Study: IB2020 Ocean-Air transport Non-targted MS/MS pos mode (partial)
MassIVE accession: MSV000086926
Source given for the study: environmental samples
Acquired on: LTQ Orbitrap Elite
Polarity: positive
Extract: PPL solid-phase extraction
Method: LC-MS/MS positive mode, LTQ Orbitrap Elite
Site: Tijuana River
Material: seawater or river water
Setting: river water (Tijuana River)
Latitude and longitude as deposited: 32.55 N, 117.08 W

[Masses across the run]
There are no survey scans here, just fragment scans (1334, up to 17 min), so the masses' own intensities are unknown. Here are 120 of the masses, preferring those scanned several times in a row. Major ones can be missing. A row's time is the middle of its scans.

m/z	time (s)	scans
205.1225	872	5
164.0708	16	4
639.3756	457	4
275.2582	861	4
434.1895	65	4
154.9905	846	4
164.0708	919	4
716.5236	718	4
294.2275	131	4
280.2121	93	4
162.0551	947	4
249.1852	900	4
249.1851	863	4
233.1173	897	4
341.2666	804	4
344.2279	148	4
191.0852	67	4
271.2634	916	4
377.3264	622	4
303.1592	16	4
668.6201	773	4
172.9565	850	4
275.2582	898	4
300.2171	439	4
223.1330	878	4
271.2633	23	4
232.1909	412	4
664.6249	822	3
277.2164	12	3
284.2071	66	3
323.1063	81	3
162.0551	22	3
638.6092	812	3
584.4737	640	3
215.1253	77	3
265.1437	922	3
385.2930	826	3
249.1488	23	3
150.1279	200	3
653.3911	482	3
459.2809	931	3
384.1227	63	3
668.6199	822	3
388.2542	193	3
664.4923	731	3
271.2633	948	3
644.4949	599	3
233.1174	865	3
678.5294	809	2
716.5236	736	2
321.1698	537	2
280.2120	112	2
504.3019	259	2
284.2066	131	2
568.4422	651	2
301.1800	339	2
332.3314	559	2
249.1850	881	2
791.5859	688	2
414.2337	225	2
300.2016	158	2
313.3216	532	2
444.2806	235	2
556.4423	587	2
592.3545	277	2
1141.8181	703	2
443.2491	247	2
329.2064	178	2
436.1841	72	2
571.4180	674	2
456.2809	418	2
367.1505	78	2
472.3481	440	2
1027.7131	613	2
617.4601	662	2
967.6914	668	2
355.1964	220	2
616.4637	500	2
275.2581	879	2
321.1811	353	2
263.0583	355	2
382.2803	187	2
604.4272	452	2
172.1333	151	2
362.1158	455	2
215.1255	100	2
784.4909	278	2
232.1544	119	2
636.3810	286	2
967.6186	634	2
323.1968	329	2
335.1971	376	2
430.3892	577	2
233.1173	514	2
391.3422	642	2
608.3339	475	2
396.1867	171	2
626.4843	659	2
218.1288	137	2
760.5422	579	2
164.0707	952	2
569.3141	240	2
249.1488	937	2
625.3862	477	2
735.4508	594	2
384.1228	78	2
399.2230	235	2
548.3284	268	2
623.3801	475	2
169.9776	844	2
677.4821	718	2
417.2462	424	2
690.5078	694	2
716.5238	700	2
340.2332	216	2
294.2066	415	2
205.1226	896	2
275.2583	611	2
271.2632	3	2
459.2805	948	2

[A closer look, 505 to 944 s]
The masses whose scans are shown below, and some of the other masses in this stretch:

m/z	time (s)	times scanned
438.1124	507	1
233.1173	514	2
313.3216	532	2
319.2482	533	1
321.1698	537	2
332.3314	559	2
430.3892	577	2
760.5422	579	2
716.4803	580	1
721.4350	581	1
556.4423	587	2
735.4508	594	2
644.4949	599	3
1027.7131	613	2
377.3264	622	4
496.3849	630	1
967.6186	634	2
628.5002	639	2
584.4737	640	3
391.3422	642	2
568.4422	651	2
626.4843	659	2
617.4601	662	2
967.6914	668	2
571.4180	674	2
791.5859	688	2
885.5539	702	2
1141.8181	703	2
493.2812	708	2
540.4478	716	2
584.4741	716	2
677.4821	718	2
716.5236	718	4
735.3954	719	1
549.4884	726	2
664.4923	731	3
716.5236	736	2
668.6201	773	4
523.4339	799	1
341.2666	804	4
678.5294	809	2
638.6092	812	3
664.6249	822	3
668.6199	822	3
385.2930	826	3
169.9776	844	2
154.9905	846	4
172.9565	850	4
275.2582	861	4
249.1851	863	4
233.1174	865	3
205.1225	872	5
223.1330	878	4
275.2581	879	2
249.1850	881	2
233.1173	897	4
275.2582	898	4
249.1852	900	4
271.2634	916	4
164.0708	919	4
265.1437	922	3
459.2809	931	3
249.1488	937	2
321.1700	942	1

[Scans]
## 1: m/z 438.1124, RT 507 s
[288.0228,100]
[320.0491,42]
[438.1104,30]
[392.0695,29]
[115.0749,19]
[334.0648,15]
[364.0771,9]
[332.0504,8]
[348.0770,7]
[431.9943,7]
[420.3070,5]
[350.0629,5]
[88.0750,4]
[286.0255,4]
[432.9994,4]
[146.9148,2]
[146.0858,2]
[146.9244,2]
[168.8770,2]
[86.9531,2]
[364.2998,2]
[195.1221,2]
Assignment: Losses from the precursor: C2H6O to 392.0695. Low-mass fragments fit 115.0749 C6H11O2+. No formula scored well. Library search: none.

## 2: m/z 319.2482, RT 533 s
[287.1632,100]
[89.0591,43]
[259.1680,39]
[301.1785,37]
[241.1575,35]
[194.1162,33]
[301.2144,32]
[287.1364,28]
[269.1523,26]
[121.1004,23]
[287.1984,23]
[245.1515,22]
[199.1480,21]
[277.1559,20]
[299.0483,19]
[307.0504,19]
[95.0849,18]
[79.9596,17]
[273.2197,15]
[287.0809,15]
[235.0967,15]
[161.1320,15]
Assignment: Low-mass fragments fit 95.0849 C7H11+, 89.0591 C4H9O2+. No formula scored well. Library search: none.

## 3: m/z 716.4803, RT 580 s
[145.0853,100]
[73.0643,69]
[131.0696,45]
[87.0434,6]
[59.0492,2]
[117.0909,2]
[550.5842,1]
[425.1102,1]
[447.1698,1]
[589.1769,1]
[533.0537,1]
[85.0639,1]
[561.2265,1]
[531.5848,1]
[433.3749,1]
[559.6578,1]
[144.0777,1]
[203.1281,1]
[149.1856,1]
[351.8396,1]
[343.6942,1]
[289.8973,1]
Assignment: C34H70NO14+; most likely C34H66O14 as [M+NH4]+. No structure assigned. (p = 0.82).
Fragment ions: 73.0643 C4H9O+; 87.0434 C4H7O2+; 131.0696 C6H11O3+; 145.0853 C7H13O3+

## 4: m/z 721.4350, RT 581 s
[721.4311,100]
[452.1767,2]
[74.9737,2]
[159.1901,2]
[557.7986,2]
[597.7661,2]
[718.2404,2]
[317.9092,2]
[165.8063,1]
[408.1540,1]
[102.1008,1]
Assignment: Elutes with scan 3, and the two masses fit one molecule, C34H66O14, as [M+NH4]+ there and [M+Na]+ here. That would make the ion C34H66NaO14+.

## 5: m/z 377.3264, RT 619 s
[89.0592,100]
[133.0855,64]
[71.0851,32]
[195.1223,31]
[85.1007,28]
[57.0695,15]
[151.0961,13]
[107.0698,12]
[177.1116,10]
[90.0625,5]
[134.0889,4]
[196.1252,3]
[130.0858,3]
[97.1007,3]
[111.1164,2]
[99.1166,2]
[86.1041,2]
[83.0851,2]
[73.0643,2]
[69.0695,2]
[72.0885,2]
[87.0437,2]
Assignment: [M+H]+ of C21H44O5; a weak lead is 2-[2-[2-(2-tridecoxyethoxy)ethoxy]ethoxy]ethanol, CCCCCCCCCCCCCOCCOCCOCCOCCO or something close to it. (p = 0.58).
Fragment ions: 57.0695 C4H9+; 71.0851 C5H11+; 85.1007 C6H13+; 107.0698 C4H11O3+; 151.0961 C6H15O4+; 195.1223 C8H19O5+

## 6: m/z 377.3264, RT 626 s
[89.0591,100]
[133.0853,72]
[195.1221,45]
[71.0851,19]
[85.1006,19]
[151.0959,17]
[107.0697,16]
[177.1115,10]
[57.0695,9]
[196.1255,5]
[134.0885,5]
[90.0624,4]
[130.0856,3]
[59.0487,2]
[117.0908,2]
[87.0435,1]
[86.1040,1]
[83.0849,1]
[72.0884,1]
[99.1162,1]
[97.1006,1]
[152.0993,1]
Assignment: [M+H]+ of C21H44O5; a weak lead is 2-[2-[2-(2-tridecoxyethoxy)ethoxy]ethoxy]ethanol, CCCCCCCCCCCCCOCCOCCOCCOCCO or something close to it. (p = 0.58). Class: Organooxygen compounds.
Fragment ions: 57.0695 C4H9+; 71.0851 C5H11+; 85.1006 C6H13+; 107.0697 C4H11O3+; 151.0959 C6H15O4+; 195.1221 C8H19O5+

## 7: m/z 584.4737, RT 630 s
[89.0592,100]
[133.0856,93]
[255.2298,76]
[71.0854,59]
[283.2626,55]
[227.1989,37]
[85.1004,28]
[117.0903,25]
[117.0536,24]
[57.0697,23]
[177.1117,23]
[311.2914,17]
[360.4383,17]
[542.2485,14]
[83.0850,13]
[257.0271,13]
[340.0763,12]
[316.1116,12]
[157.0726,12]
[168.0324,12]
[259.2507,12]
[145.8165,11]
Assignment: C30H66NO9+; most likely C30H62O9 as [M+NH4]+. No structure assigned. (p = 0.95).
Possible structures for C30H62O9 [M+NH4]+ (probability): CCCCCCCCCCCCOCC(C)OCC(C)OCCOCCOCCOCCOCCOCCO, p=0.21; CCCCCCCCCCCCCCOCCOCCOCCOCCOCCOCCOCCOCCO, p=0.09; other, p=0.70
Fragment ions: 57.0697 C4H9+; 71.0854 C5H11+; 83.0850 C6H11+; 85.1004 C6H13+; 89.0592 C4H9O2+; 117.0536 C5H9O3+; 117.0903 C6H13O2+; 133.0856 C6H13O3+; 177.1117 C8H17O4+; 227.1989 C14H27O2+; 255.2298 C16H31O2+; 283.2626 C18H35O2+

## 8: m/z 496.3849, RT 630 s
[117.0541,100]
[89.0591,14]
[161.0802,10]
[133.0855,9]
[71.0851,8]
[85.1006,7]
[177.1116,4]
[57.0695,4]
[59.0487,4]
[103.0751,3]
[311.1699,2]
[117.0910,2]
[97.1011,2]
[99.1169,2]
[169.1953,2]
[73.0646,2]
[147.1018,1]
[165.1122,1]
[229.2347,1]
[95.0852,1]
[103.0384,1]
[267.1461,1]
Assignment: [M+NH4]+ of C25H50O8; probably CCCCCCCCCCCCOCCOCCOCCOCCOCCOCC(=O)OC or a near isomer. (p = 0.73).
Fragment ions: 71.0851 C5H11+; 85.1006 C6H13+; 89.0591 C4H9O2+; 117.0541 C5H9O3+; 133.0855 C6H13O3+; 161.0802 C7H13O4+

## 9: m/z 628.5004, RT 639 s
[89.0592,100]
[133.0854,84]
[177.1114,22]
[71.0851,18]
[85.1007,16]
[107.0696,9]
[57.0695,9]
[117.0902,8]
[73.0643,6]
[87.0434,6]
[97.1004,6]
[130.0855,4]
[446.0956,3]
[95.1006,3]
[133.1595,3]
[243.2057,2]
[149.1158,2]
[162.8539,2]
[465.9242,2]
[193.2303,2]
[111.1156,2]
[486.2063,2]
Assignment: C32H70NO10+; most likely C32H66O10 as [M+NH4]+. No structure assigned. (p = 0.96). Class: Organooxygen compounds.
Fragment ions: 57.0695 C4H9+; 71.0851 C5H11+; 73.0643 C4H9O+; 85.1007 C6H13+; 87.0434 C4H7O2+; 89.0592 C4H9O2+; 97.1004 C7H13+; 107.0696 C4H11O3+; 117.0902 C6H13O2+; 133.0854 C6H13O3+; 177.1114 C8H17O4+

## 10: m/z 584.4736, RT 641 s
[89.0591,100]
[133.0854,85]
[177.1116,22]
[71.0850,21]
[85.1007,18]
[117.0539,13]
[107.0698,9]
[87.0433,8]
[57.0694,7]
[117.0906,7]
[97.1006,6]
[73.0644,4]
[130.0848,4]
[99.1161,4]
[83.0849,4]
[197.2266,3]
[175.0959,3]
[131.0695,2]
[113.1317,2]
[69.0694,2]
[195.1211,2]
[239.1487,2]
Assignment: [M+NH4]+ of C30H62O9; a weak lead is CCCCCCCCCCCCCCOCCOCCOCCOCCOCCOCCOCCOCCO or something close to it. (p = 0.56).
Fragment ions: 57.0694 C4H9+; 71.0850 C5H11+; 73.0644 C4H9O+; 85.1007 C6H13+; 87.0433 C4H7O2+; 89.0591 C4H9O2+; 97.1006 C7H13+; 107.0698 C4H11O3+; 117.0539 C5H9O3+; 117.0906 C6H13O2+; 133.0854 C6H13O3+; 177.1116 C8H17O4+

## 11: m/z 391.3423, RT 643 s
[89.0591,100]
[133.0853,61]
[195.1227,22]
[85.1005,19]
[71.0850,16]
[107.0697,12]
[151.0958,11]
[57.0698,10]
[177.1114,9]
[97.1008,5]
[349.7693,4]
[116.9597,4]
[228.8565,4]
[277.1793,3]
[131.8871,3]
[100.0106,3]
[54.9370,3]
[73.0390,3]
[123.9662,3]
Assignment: [M+H]+ of C22H46O5; a weak lead is 2-[2-[2-(2-tetradecoxyethoxy)ethoxy]ethoxy]ethanol, CCCCCCCCCCCCCCOCCOCCOCCOCCO or something close to it. (p = 0.64).
Fragment ions: 57.0698 C4H9+; 71.0850 C5H11+; 85.1005 C6H13+; 97.1008 C7H13+; 107.0697 C4H11O3+; 151.0958 C6H15O4+; 195.1227 C8H19O5+

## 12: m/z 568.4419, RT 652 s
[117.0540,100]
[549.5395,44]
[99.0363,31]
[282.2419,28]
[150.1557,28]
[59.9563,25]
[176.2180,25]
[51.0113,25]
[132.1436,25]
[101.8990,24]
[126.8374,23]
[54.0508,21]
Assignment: Ion formula C29H62NO9+; adduct and structure open. A better scan would help confirm this.

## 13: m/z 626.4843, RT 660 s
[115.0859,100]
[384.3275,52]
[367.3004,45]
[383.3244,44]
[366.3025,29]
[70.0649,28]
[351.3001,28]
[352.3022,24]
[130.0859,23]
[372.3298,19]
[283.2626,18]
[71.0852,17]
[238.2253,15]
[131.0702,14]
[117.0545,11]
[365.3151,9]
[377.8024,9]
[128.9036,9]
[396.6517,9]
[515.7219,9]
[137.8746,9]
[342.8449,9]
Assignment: Ion formula C32H68NO10+; adduct and structure open. A better scan would help confirm this.

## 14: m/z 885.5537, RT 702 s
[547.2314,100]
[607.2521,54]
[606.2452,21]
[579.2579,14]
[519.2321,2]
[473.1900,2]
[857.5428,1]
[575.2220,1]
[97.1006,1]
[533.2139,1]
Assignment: [M+H]+ of C55H72N4O6; a weak lead is Pheophytin-b, C=Cc1c(C)c2cc3nc(c4c5[nH]c(cc6nc(cc1[nH]2)C(C=O)=C6CC)c(C)c5C(=O)C4C(=O)OC)C(CCC(=O)OCC=C(C)CCCC(C)CCCC(C)CCCC(C)C)C3C or something close to it. (p = 0.67).
Fragment ions: 547.2314 C33H31N4O4+; 579.2579 C34H35N4O5+; 606.2452 C35H34N4O6+•; 607.2521 C35H35N4O6+

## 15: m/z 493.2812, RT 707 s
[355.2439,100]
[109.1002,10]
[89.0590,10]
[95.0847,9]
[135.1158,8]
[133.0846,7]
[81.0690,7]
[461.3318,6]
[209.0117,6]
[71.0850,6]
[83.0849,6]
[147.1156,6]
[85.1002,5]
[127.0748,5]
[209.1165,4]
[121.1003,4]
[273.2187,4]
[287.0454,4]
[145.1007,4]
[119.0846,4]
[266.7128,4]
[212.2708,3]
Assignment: C22H46NaO8S+; most likely C22H46O8S as [M+Na]+. No structure assigned. A better scan would help confirm this. (p = 0.81).
Fragment ions: 71.0850 C5H11+; 81.0690 C6H9+; 83.0849 C6H11+; 85.1002 C6H13+; 89.0590 C4H9O2+; 95.0847 C7H11+; 109.1002 C8H13+; 127.0748 C7H11O2+; 133.0846 C6H13O3+; 135.1158 C10H15+; 147.1156 C11H15+; 209.1165 C12H17O3+; 355.2439 C18H36NaO5+

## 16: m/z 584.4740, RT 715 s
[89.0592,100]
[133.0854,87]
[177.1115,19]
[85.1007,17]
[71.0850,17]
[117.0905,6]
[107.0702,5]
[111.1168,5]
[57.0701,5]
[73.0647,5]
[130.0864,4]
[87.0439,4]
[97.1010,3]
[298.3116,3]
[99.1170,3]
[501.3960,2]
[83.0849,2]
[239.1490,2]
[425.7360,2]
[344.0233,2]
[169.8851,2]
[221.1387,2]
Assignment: [M+NH4]+ of C30H62O9; a weak lead is CCCCCCCCCCCCCCOCCOCCOCCOCCOCCOCCOCCOCCO or something close to it. (p = 0.53).
Possible structures for C30H62O9 [M+NH4]+ (probability): CCCCCCCCCCCCCCOCCOCCOCCOCCOCCOCCOCCOCCO, p=0.35; other, p=0.65
Fragment ions: 57.0701 C4H9+; 71.0850 C5H11+; 73.0647 C4H9O+; 85.1007 C6H13+; 87.0439 C4H7O2+; 89.0592 C4H9O2+; 107.0702 C4H11O3+; 111.1168 C8H15+; 117.0905 C6H13O2+; 133.0854 C6H13O3+; 177.1115 C8H17O4+

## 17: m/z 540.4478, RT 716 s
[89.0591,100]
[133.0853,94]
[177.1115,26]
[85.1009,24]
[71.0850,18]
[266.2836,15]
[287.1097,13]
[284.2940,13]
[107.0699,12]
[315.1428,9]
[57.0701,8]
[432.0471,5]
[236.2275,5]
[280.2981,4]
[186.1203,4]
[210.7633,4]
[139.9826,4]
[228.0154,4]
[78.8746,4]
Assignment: [M+NH4]+ of C28H58O8; a weak lead is CCCCCCCCCCCCCCOCCOCCOCCOCCOCCOCCOCCO or something close to it. (p = 0.52).
Possible structures for C28H58O8 [M+NH4]+ (probability): CCCCCCCCCCCCCCOCCOCCOCCOCCOCCOCCOCCO, p=0.31; other, p=0.69
Fragment ions: 57.0701 C4H9+; 71.0850 C5H11+; 85.1009 C6H13+; 107.0699 C4H11O3+; 266.2836 C18H36N+; 280.2981 C19H38N+; 284.2940 C18H38NO+

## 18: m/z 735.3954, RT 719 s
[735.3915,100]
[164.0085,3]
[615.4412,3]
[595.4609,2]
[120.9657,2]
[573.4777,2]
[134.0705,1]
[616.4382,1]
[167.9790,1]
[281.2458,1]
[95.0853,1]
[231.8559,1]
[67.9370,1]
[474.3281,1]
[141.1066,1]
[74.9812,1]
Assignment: Low-mass fragments fit 134.0705 C7H8N3+, 95.0853 C7H11+. No formula scored well. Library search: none.

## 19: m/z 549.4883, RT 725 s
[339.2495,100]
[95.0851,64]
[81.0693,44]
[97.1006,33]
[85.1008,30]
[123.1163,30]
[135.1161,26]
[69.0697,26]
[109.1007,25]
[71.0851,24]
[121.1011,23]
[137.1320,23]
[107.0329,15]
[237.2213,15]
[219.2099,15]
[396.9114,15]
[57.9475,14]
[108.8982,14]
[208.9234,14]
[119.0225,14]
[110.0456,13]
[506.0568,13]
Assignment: Tentative composition C35H65O4+. (p = 0.81).
Fragment ions: 69.0697 C5H9+; 71.0851 C5H11+; 81.0693 C6H9+; 85.1008 C6H13+; 95.0851 C7H11+; 97.1006 C7H13+; 107.0329 C3H7O4+; 109.1007 C8H13+; 121.1011 C9H13+; 123.1163 C9H15+; 135.1161 C10H15+; 137.1320 C10H17+; 219.2099 C16H27+

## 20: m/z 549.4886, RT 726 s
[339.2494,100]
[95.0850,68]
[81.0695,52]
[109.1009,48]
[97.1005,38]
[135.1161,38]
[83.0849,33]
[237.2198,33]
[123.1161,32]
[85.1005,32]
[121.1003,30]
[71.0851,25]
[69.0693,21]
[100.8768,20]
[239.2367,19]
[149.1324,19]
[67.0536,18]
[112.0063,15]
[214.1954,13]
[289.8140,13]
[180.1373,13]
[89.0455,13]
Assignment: Ion formula C35H65O4+; adduct and structure open. (p = 0.90).
Fragment ions: 67.0536 C5H7+; 69.0693 C5H9+; 71.0851 C5H11+; 81.0695 C6H9+; 83.0849 C6H11+; 85.1005 C6H13+; 95.0850 C7H11+; 97.1005 C7H13+; 109.1009 C8H13+; 121.1003 C9H13+; 123.1161 C9H15+; 135.1161 C10H15+; 149.1324 C11H17+; 237.2198 C16H29O+; 239.2367 C16H31O+

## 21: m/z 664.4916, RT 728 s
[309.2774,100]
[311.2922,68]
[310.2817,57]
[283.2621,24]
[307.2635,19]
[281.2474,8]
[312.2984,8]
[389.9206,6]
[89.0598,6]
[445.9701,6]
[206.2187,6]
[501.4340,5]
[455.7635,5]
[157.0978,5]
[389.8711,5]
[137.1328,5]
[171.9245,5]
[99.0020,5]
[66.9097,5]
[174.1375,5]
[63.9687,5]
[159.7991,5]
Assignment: Tentative composition C35H71NO8P+. (p = 0.67).
Fragment ions: 137.1328 C10H17+; 283.2621 C18H35O2+; 309.2774 C20H37O2+; 311.2922 C20H39O2+

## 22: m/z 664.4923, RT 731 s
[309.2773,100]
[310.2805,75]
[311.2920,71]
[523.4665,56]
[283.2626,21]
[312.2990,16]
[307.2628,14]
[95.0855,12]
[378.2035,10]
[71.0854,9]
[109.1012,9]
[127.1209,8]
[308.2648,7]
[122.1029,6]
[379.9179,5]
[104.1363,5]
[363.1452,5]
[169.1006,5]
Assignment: Low-mass fragments fit 109.1012 C8H13+, 95.0855 C7H11+, 71.0854 C5H11+. No formula scored well. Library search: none.

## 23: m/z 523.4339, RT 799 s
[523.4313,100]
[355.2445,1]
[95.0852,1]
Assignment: C30H60NaO5+; most likely C30H60O5 as [M+Na]+. No structure assigned. This ion alone may not settle the call. (p = 0.89).
Fragment ions: 95.0852 C7H11+; 355.2445 C18H36NaO5+; 523.4313 precursor

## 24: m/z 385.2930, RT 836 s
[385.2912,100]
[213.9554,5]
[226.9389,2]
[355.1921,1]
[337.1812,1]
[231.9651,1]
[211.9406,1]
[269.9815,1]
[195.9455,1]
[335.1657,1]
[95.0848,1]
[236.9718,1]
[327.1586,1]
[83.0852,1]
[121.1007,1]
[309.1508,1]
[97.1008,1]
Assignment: Ion formula C20H42NaO5+; adduct and structure open. This ion alone may not settle the call.

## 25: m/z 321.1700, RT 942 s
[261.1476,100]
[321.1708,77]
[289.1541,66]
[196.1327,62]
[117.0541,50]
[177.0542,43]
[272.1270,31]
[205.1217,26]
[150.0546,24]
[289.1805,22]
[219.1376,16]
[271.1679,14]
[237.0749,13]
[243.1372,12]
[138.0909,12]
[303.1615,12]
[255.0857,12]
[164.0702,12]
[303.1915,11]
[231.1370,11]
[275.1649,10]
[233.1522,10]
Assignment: Losses from the precursor: C2H4O2 to 261.1476. Low-mass fragments fit 138.0909 C8H12NO+, 117.0541 C5H9O3+. No formula scored well. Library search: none.

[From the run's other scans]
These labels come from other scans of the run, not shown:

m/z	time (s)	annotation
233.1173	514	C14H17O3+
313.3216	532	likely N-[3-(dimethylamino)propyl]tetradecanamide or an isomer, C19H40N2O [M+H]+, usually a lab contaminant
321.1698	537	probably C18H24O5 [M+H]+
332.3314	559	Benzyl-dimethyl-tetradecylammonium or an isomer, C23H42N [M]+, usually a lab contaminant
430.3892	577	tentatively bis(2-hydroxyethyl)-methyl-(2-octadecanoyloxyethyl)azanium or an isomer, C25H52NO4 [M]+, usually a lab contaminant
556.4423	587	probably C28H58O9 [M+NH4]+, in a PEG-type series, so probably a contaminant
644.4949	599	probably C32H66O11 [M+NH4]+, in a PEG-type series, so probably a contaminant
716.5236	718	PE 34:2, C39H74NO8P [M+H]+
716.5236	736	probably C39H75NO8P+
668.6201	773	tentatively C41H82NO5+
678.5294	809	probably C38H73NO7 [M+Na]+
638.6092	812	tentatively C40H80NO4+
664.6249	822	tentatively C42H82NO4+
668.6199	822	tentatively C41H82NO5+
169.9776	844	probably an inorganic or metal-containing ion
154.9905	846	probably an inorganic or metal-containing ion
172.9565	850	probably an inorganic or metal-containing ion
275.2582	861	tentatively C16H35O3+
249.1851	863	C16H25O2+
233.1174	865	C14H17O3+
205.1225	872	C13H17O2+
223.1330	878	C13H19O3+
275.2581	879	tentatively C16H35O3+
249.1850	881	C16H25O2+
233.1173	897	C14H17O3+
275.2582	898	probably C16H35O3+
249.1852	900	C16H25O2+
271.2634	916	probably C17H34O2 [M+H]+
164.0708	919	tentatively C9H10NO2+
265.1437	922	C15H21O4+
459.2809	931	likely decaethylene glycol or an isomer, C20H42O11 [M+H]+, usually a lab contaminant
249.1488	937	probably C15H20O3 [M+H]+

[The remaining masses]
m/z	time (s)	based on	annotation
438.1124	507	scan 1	no label
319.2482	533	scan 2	no label
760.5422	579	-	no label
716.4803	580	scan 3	probably C34H66O14 [M+NH4]+
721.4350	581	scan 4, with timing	probably [M+Na]+ of the molecule that gives 716.4803 (C34H66O14)
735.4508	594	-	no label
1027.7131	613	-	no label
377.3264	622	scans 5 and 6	tentatively 2-[2-[2-(2-tridecoxyethoxy)ethoxy]ethoxy]ethanol or an isomer, C21H44O5 [M+H]+, usually a lab contaminant
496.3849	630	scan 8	likely CCCCCCCCCCCCOCCOCCOCCOCCOCCOCC(=O)OC or an isomer, C25H50O8 [M+NH4]+, usually a lab contaminant
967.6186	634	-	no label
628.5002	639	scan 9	probably C32H66O10 [M+NH4]+
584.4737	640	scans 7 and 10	tentatively CCCCCCCCCCCCCCOCCOCCOCCOCCOCCOCCOCCOCCO or an isomer, C30H62O9 [M+NH4]+, usually a lab contaminant
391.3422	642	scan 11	tentatively 2-[2-[2-(2-tetradecoxyethoxy)ethoxy]ethoxy]ethanol or an isomer, C22H46O5 [M+H]+, usually a lab contaminant
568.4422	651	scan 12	probably C29H62NO9+
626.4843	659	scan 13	probably C32H68NO10+
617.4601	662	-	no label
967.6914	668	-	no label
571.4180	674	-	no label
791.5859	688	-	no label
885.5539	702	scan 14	tentatively Pheophytin-b or an isomer, C55H72N4O6 [M+H]+
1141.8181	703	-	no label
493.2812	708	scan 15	probably C22H46O8S [M+Na]+
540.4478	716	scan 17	tentatively CCCCCCCCCCCCCCOCCOCCOCCOCCOCCOCCOCCO or an isomer, C28H58O8 [M+NH4]+, usually a lab contaminant
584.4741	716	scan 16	tentatively CCCCCCCCCCCCCCOCCOCCOCCOCCOCCOCCOCCOCCO or an isomer, C30H62O9 [M+NH4]+, usually a lab contaminant
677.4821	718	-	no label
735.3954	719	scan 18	no label
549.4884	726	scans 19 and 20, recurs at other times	tentatively C35H65O4+ (perhaps background, or a peak's tail)
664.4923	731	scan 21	tentatively C35H71NO8P+
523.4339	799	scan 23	probably C30H60O5 [M+Na]+
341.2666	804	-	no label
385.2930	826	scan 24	probably C20H42NaO5+
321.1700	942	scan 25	no label

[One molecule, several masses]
- At 580 s, 2 masses probably come from one molecule, C34H66O14: 716.4803 [M+NH4]+ and 721.4350 [M+Na]+.